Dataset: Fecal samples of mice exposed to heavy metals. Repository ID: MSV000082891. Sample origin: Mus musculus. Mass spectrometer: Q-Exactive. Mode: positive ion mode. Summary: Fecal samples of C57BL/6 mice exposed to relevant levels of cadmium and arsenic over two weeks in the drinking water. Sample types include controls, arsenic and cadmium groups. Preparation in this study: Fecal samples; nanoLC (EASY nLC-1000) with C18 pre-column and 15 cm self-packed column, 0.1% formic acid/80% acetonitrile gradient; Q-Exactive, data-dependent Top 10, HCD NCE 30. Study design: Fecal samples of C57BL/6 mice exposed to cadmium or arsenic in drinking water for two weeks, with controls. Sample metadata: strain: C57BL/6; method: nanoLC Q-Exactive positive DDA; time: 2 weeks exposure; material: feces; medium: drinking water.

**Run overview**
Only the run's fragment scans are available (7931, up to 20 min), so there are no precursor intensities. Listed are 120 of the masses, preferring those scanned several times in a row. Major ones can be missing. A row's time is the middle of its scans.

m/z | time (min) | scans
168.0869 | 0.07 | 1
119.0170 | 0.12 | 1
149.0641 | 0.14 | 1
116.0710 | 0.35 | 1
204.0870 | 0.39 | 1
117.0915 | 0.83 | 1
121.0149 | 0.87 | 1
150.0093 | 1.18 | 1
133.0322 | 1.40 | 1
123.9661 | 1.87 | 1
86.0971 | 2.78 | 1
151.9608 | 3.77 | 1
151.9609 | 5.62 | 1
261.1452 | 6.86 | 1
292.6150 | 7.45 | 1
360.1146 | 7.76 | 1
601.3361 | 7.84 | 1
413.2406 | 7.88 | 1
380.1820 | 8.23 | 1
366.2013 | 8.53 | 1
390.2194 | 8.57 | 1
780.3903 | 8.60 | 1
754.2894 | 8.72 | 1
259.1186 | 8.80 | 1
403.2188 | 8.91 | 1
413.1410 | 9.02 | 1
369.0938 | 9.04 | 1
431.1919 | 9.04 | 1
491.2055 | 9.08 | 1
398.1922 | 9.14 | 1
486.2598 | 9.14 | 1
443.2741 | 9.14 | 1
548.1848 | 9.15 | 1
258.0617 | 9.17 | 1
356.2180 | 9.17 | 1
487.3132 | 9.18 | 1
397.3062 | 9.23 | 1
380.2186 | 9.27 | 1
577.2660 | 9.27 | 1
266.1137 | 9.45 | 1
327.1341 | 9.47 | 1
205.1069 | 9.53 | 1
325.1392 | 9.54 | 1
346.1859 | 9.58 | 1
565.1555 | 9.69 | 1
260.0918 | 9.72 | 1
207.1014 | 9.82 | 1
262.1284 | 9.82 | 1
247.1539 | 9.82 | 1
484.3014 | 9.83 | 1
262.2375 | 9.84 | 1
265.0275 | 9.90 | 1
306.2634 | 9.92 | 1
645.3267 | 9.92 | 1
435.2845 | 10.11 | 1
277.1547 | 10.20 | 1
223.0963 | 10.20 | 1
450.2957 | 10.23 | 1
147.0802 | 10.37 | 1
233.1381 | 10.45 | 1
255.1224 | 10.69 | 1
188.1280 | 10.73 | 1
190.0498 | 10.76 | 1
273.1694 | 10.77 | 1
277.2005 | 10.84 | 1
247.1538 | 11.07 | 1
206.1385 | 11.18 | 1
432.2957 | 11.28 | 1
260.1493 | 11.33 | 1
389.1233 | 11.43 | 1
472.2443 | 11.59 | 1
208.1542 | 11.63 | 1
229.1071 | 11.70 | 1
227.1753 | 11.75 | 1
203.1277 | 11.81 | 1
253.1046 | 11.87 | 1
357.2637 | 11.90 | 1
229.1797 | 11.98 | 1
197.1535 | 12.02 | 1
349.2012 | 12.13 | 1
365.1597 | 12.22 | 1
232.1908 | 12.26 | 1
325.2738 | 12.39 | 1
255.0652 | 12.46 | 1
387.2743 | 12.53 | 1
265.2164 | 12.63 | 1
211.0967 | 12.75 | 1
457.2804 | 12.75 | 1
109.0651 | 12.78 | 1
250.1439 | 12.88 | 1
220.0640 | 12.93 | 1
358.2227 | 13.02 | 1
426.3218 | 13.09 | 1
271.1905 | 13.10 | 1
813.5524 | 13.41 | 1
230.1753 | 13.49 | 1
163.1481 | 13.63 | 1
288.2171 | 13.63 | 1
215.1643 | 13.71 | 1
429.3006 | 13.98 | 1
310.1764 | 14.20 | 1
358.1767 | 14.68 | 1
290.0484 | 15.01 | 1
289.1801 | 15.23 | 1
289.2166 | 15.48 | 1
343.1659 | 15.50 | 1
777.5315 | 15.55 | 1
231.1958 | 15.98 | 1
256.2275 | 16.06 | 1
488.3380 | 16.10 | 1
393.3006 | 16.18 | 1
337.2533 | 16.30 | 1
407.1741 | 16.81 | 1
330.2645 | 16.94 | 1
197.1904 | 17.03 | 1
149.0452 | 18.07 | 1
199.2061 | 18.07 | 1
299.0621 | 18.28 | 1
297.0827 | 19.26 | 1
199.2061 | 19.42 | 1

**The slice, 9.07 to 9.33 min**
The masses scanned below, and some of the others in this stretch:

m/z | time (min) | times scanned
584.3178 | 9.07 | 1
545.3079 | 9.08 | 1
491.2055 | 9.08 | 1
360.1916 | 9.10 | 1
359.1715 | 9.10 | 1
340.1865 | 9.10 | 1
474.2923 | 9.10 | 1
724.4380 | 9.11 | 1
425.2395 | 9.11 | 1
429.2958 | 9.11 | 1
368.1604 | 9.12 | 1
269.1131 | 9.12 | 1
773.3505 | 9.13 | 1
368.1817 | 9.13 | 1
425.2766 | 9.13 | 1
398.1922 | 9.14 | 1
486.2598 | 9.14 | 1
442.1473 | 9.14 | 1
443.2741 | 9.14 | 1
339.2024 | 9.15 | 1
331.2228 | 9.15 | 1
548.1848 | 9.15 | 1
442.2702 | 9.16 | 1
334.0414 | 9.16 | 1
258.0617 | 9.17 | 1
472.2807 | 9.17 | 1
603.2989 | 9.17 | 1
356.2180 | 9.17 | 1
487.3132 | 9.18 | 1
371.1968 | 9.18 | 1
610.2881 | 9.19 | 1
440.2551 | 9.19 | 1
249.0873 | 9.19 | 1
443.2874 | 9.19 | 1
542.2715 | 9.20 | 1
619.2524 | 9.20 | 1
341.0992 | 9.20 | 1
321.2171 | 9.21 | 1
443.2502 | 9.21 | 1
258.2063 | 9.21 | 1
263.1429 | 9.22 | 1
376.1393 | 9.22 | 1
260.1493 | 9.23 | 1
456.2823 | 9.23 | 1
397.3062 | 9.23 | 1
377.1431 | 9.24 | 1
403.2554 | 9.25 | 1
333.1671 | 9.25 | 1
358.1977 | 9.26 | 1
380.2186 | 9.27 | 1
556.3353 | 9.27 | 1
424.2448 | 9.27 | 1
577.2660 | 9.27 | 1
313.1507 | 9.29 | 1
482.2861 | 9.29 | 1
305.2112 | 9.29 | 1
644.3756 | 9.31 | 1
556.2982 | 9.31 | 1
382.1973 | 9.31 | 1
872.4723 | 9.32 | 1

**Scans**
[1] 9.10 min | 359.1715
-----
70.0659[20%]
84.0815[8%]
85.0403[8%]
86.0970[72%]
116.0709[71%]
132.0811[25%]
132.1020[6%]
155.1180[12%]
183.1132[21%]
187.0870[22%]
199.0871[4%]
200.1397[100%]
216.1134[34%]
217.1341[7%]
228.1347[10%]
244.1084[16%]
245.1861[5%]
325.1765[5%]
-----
Assigned ions: 200.1397 C9H18N3O2+, 86.0970 C5H12N+. C18H23N4O4+; most likely C18H22N4O4 as [M+H]+. No structure assigned. Confidence 0.96. Class: Carboxylic acids and derivatives.
Ranked candidates for C18H22N4O4 [M+H]+: NCC(=O)NC(Cc1c[nH]c2ccccc12)C(=O)N1CCCC1C(=O)O (0.59); other (0.41)

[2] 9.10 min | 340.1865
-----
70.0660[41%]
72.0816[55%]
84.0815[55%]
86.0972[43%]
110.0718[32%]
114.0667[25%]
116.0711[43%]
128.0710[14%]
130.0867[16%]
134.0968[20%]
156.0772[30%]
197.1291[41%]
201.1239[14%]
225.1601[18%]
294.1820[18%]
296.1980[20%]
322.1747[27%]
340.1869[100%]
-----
Best ion formula, uncertain: C16H26N3O5+. Another ion of the same compound would help confirm this. Confidence 0.77.

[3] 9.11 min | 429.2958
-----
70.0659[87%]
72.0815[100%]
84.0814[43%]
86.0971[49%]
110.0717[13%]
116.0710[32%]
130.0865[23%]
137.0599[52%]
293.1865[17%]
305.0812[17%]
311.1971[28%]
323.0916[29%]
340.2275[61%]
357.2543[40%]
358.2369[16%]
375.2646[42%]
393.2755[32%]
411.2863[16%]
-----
C22H41N2O6+; most likely C22H40N2O6 as [M+H]+. No structure assigned. Confidence 0.91.

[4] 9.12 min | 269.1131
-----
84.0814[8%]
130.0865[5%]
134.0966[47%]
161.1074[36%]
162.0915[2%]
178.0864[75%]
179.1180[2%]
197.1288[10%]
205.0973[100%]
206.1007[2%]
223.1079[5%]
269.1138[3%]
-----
Composition C12H17N2O5+; not identified further. Confidence 1.00. Class: Carboxylic acids and derivatives.

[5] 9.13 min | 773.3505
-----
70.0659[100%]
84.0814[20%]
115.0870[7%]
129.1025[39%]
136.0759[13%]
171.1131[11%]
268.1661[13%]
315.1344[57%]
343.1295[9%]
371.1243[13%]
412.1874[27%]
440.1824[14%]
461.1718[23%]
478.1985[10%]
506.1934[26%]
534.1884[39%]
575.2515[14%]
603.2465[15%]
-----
C40H49N6O10+; most likely C40H48N6O10 as [M+H]+. No structure assigned. Confidence 0.93.

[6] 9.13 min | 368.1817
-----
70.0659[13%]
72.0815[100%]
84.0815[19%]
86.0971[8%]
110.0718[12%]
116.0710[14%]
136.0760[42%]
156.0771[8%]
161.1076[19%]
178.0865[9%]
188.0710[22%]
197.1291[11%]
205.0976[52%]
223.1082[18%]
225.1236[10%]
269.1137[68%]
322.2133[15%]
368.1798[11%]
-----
Assigned product ions: 269.1137 C12H17N2O5+, 205.0976 C11H13N2O2+, 72.0815 C4H10N+. C17H26N3O6+; most likely C17H25N3O6 as [M+H]+. No structure assigned. Confidence 0.95.

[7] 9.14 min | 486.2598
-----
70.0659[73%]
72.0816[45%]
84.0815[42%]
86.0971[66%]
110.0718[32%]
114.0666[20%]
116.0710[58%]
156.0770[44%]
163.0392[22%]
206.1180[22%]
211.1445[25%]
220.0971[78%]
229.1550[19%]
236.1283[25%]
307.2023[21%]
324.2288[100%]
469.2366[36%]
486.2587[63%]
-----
Peaks explained: 324.2288 C17H30N3O3+, 220.0971 C12H14NO3+, 86.0971 C5H12N+, 70.0659 C4H8N+. C26H36N3O6+; most likely C26H35N3O6 as [M+H]+. No structure assigned. Confidence 0.97.

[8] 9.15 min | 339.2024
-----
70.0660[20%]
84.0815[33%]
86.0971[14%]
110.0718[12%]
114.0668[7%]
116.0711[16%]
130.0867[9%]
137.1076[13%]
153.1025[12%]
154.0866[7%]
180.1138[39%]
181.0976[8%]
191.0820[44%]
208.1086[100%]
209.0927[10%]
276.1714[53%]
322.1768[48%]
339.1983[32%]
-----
Fragment formulas: 322.1768 C16H24N3O4+, 276.1714 C15H22N3O2+, 208.1086 C10H14N3O2+. Best ion formula, uncertain: C16H27N4O4+. Confidence 0.63.

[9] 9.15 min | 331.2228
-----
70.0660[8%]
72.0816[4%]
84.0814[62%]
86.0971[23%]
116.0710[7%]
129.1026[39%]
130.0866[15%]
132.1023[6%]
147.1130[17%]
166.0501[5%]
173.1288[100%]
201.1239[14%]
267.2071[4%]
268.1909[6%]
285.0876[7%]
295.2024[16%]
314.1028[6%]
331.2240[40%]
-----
Fragments: 173.1288 C8H17N2O2+, 129.1026 C6H13N2O+, 84.0814 C5H10N+. Best formula C16H30N2O5 as [M+H]+; not identified further.

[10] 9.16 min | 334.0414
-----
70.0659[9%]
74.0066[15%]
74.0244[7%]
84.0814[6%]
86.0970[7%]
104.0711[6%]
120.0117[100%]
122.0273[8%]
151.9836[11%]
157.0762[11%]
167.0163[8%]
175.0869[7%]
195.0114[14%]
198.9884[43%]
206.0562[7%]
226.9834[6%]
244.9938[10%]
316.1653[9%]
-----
Fragments: 244.9938 C9H9O4S2+, 198.9884 C8H7O2S2+, 195.0114 C9H7O3S+, 151.9836 C3H6NO2S2+, 120.0117 C3H6NO2S+, 74.0066 C2H4NS+. C12H16NO6S2+; most likely C12H15NO6S2 as [M+H]+. No structure assigned. Confidence 0.92.
Ranked candidates for C12H15NO6S2 [M+H]+: NC(CSSC(Cc1ccc(O)c(O)c1)C(=O)O)C(=O)O (in silico) (0.19); other (0.81)

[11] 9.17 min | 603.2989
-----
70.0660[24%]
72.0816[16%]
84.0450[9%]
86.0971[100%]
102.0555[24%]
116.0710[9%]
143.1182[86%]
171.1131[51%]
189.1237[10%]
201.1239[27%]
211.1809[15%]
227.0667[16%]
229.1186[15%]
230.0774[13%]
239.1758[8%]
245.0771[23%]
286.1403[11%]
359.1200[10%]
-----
C25H43N6O11+; most likely C25H42N6O11 as [M+H]+. No structure assigned. Confidence 0.97.

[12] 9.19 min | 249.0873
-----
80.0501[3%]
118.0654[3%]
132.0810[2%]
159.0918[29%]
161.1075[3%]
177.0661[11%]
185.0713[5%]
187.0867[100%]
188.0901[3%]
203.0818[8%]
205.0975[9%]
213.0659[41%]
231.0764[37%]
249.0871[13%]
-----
C12H13N2O4+; most likely C12H12N2O4 as [M+H]+. No structure assigned. Confidence 0.91.

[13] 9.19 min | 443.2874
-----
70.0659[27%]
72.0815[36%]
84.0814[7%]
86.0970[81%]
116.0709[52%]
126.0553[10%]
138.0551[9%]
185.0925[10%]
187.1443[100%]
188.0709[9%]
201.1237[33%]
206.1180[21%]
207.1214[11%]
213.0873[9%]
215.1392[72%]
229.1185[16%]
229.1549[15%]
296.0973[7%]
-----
Fragments: 215.1392 C10H19N2O3+, 201.1237 C9H17N2O3+, 187.1443 C9H19N2O2+, 116.0709 C5H10NO2+, 86.0970 C5H12N+, 72.0815 C4H10N+. C21H39N4O6+; most likely C21H38N4O6 as [M+H]+. No structure assigned. Confidence 0.94.
Ranked candidates for C21H38N4O6 [M+H]+: CCC(C)C(NC(=O)C(N)C(C)O)C(=O)NC(C(=O)N1CCCC1C(=O)O)C(C)CC (in silico) (0.07); CCC(C)C(NC(=O)C(N)C(C)O)C(=O)NC(CC(C)C)C(=O)N1CCCC1C(=O)O (in silico) (0.04); other (0.89)

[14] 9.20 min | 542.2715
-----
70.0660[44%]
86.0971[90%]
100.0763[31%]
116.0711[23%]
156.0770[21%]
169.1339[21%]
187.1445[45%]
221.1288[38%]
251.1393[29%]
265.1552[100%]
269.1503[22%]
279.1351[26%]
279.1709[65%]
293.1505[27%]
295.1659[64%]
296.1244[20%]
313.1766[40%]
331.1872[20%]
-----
C25H40N3O10+; most likely C25H39N3O10 as [M+H]+. No structure assigned. Confidence 0.92.
Ranked candidates for C25H39N3O10 [M+H]+: CC(C)CC(NC(=O)C(NCC(=O)C(O)C(O)C(O)CO)C(C)O)C(=O)NC(Cc1ccccc1)C(=O)O (in silico) (0.16); CCC(C)C(NC(=O)C(NCC(=O)C(O)C(O)C(O)CO)C(C)O)C(=O)NC(Cc1ccccc1)C(=O)O (in silico) (0.03); other (0.81)

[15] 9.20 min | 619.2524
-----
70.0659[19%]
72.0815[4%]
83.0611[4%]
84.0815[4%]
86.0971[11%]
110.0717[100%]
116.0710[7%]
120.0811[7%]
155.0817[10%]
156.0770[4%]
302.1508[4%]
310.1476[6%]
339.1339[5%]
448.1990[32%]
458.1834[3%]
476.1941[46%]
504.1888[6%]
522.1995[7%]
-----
Small ions: 120.0811 C8H10N+, 116.0710 C5H10NO2+, 86.0971 C5H12N+, 70.0659 C4H8N+. No confident formula. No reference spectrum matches.

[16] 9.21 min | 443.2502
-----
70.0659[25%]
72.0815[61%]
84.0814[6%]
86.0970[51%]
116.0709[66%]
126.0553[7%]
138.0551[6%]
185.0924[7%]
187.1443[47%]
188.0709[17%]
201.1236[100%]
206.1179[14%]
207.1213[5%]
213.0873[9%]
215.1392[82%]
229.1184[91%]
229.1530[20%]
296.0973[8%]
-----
C20H35N4O7+; most likely C20H34N4O7 as [M+H]+. No structure assigned. Confidence 0.94.

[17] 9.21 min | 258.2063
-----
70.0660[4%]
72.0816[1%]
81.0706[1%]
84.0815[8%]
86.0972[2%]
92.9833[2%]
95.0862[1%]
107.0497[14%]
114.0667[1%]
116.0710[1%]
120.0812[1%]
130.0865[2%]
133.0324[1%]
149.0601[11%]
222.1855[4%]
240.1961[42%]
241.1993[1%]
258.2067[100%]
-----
C14H28NO3+; most likely C14H27NO3 as [M+H]+. No structure assigned. Confidence 0.81.
Ranked candidates for C14H27NO3 [M+H]+: CC1NC(CCCCCCCC(=O)O)CCC1O (0.14); other (0.86)

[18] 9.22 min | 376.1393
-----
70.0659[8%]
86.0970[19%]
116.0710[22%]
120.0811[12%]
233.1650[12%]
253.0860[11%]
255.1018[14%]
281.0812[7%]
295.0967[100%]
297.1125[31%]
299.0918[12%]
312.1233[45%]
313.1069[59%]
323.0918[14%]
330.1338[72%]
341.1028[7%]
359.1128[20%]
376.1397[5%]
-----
Composition C19H22NO7+; not identified further. Confidence 0.98.

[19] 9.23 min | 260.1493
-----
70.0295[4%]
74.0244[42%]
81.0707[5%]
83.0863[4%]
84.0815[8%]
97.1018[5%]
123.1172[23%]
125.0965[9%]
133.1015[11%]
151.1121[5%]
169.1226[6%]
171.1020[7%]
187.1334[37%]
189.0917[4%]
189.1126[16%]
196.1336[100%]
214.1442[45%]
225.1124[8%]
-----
C12H22NO5+; most likely C12H21NO5 as [M+H]+. No structure assigned. Confidence 0.96.
Ranked candidates for C12H21NO5 [M+H]+: NC(CC(=O)CCCCCCCC(=O)O)C(=O)O (in silico) (0.13); other (0.87)

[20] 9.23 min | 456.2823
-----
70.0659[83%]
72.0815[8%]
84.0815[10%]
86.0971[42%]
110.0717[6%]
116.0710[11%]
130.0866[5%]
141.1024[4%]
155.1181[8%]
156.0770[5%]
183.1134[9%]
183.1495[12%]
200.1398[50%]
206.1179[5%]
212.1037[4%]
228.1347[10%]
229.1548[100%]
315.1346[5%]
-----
Assigned product ions: 229.1548 C11H21N2O3+, 200.1398 C9H18N3O2+, 183.1495 C10H19N2O+, 116.0710 C5H10NO2+, 86.0971 C5H12N+, 70.0659 C4H8N+. C21H38N5O6+; most likely C21H37N5O6 as [M+H]+. No structure assigned. Confidence 0.96. Class: Polypeptides.

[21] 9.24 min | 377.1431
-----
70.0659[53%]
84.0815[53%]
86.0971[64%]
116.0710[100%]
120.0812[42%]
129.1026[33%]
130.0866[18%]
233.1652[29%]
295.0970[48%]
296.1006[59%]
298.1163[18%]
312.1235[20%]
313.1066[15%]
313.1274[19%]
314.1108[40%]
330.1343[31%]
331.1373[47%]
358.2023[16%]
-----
Neutral losses: CH2O2 to 331.1373, CH2O2 + H2O to 313.1274. C19H22NO7+; most likely C19H21NO7 as [M+H]+. No structure assigned. Confidence 0.75. Class: Carboxylic acids and derivatives. The selected precursor is its M+1 isotope peak.

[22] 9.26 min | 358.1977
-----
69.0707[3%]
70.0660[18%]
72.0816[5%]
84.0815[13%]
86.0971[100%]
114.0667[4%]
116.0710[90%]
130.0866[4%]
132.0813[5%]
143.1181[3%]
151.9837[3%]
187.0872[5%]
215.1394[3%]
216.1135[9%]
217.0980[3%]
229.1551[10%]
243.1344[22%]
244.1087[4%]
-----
Fragments: 243.1344 C11H19N2O4+, 116.0710 C5H10NO2+, 86.0971 C5H12N+. C16H28N3O6+; most likely C16H27N3O6 as [M+H]+. No structure assigned. Confidence 0.92. Class: Carboxylic acids and derivatives.
Ranked candidates for C16H27N3O6 [M+H]+: CCC(C)C(NC(=O)C(CO)NC(C)=O)C(=O)N1CCCC1C(=O)O (in silico) (0.12); other (0.88)

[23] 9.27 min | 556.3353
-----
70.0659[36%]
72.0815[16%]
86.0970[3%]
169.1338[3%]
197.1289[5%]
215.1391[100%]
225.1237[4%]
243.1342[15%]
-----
Fragment formulas: 215.1391 C10H19N2O3+, 72.0815 C4H10N+, 70.0659 C4H8N+. Best ion formula, uncertain: C26H46N5O8+. Confidence 0.85.

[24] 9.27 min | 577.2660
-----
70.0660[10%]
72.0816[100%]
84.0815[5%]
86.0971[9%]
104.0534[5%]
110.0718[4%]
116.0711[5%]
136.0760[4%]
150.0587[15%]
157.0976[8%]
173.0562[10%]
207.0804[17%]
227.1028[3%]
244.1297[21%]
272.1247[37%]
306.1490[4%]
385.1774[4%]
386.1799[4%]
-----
Fragment formulas: 272.1247 C11H18N3O5+, 244.1297 C10H18N3O4+, 72.0816 C4H10N+. C23H41N6O9S+; most likely C23H40N6O9S as [M+H]+. No structure assigned. Confidence 0.84.

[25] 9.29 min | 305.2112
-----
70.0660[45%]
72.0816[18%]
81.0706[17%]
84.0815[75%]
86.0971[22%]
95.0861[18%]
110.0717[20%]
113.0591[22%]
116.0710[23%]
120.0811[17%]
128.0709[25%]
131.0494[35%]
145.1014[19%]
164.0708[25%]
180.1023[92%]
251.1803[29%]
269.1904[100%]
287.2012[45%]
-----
Neutral losses: H2O to 287.2012, 2 H2O to 269.1904, 3 H2O to 251.1803. Small ions: 145.1014 C11H13+, 86.0971 C5H12N+, 84.0815 C5H10N+, 72.0816 C4H10N+, 70.0660 C4H8N+. No confident formula. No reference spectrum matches.

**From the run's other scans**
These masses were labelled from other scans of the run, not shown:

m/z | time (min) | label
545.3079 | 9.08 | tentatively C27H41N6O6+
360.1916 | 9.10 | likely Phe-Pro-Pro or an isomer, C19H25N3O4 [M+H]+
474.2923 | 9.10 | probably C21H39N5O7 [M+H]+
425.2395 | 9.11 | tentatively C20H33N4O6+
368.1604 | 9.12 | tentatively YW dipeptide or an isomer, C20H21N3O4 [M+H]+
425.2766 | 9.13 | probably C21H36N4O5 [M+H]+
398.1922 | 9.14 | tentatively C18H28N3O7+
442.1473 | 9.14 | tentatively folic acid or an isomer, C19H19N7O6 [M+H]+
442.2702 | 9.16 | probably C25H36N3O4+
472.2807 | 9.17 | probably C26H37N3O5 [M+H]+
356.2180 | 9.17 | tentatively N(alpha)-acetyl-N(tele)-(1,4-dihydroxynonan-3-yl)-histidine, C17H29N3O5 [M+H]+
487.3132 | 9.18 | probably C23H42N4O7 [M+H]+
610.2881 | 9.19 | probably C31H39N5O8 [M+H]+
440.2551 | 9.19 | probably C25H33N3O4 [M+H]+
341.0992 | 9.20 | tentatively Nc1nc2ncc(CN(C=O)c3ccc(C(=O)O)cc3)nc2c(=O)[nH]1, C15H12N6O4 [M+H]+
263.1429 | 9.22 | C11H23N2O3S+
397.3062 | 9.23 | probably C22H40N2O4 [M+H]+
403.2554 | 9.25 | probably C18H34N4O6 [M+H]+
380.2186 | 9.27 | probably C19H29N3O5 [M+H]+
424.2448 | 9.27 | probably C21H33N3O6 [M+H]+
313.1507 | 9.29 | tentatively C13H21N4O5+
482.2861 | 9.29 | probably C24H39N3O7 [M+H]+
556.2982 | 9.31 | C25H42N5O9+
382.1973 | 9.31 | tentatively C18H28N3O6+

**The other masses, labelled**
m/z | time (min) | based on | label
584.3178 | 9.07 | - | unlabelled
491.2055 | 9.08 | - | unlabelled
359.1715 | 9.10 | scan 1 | probably C18H22N4O4 [M+H]+
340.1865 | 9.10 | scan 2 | tentatively C16H26N3O5+
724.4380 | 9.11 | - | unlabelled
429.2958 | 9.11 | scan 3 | probably C22H40N2O6 [M+H]+
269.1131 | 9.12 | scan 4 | C12H17N2O5+
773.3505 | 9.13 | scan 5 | probably C40H48N6O10 [M+H]+
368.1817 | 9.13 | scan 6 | probably C17H25N3O6 [M+H]+
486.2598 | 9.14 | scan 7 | probably C26H35N3O6 [M+H]+
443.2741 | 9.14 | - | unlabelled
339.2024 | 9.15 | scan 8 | tentatively C16H27N4O4+
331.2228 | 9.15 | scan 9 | probably C16H30N2O5 [M+H]+
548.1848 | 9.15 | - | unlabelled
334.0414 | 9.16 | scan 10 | probably C12H15NO6S2 [M+H]+
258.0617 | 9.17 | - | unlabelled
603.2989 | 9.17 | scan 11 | probably C25H42N6O11 [M+H]+
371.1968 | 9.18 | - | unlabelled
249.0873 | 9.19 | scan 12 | probably C12H12N2O4 [M+H]+
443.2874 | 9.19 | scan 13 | probably C21H38N4O6 [M+H]+
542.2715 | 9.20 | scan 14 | probably C25H39N3O10 [M+H]+
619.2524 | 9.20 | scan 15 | unlabelled
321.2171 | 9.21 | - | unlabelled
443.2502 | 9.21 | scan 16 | probably C20H34N4O7 [M+H]+
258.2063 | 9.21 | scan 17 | probably C14H27NO3 [M+H]+
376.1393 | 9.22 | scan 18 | C19H22NO7+
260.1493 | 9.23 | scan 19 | probably C12H21NO5 [M+H]+
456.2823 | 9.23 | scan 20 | probably C21H37N5O6 [M+H]+
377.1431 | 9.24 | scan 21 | perhaps an isotope peak of C19H22NO7+
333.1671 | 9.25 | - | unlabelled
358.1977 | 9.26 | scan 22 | probably C16H27N3O6 [M+H]+
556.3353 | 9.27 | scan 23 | tentatively C26H46N5O8+
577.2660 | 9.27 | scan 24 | probably C23H40N6O9S [M+H]+
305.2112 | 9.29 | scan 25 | unlabelled
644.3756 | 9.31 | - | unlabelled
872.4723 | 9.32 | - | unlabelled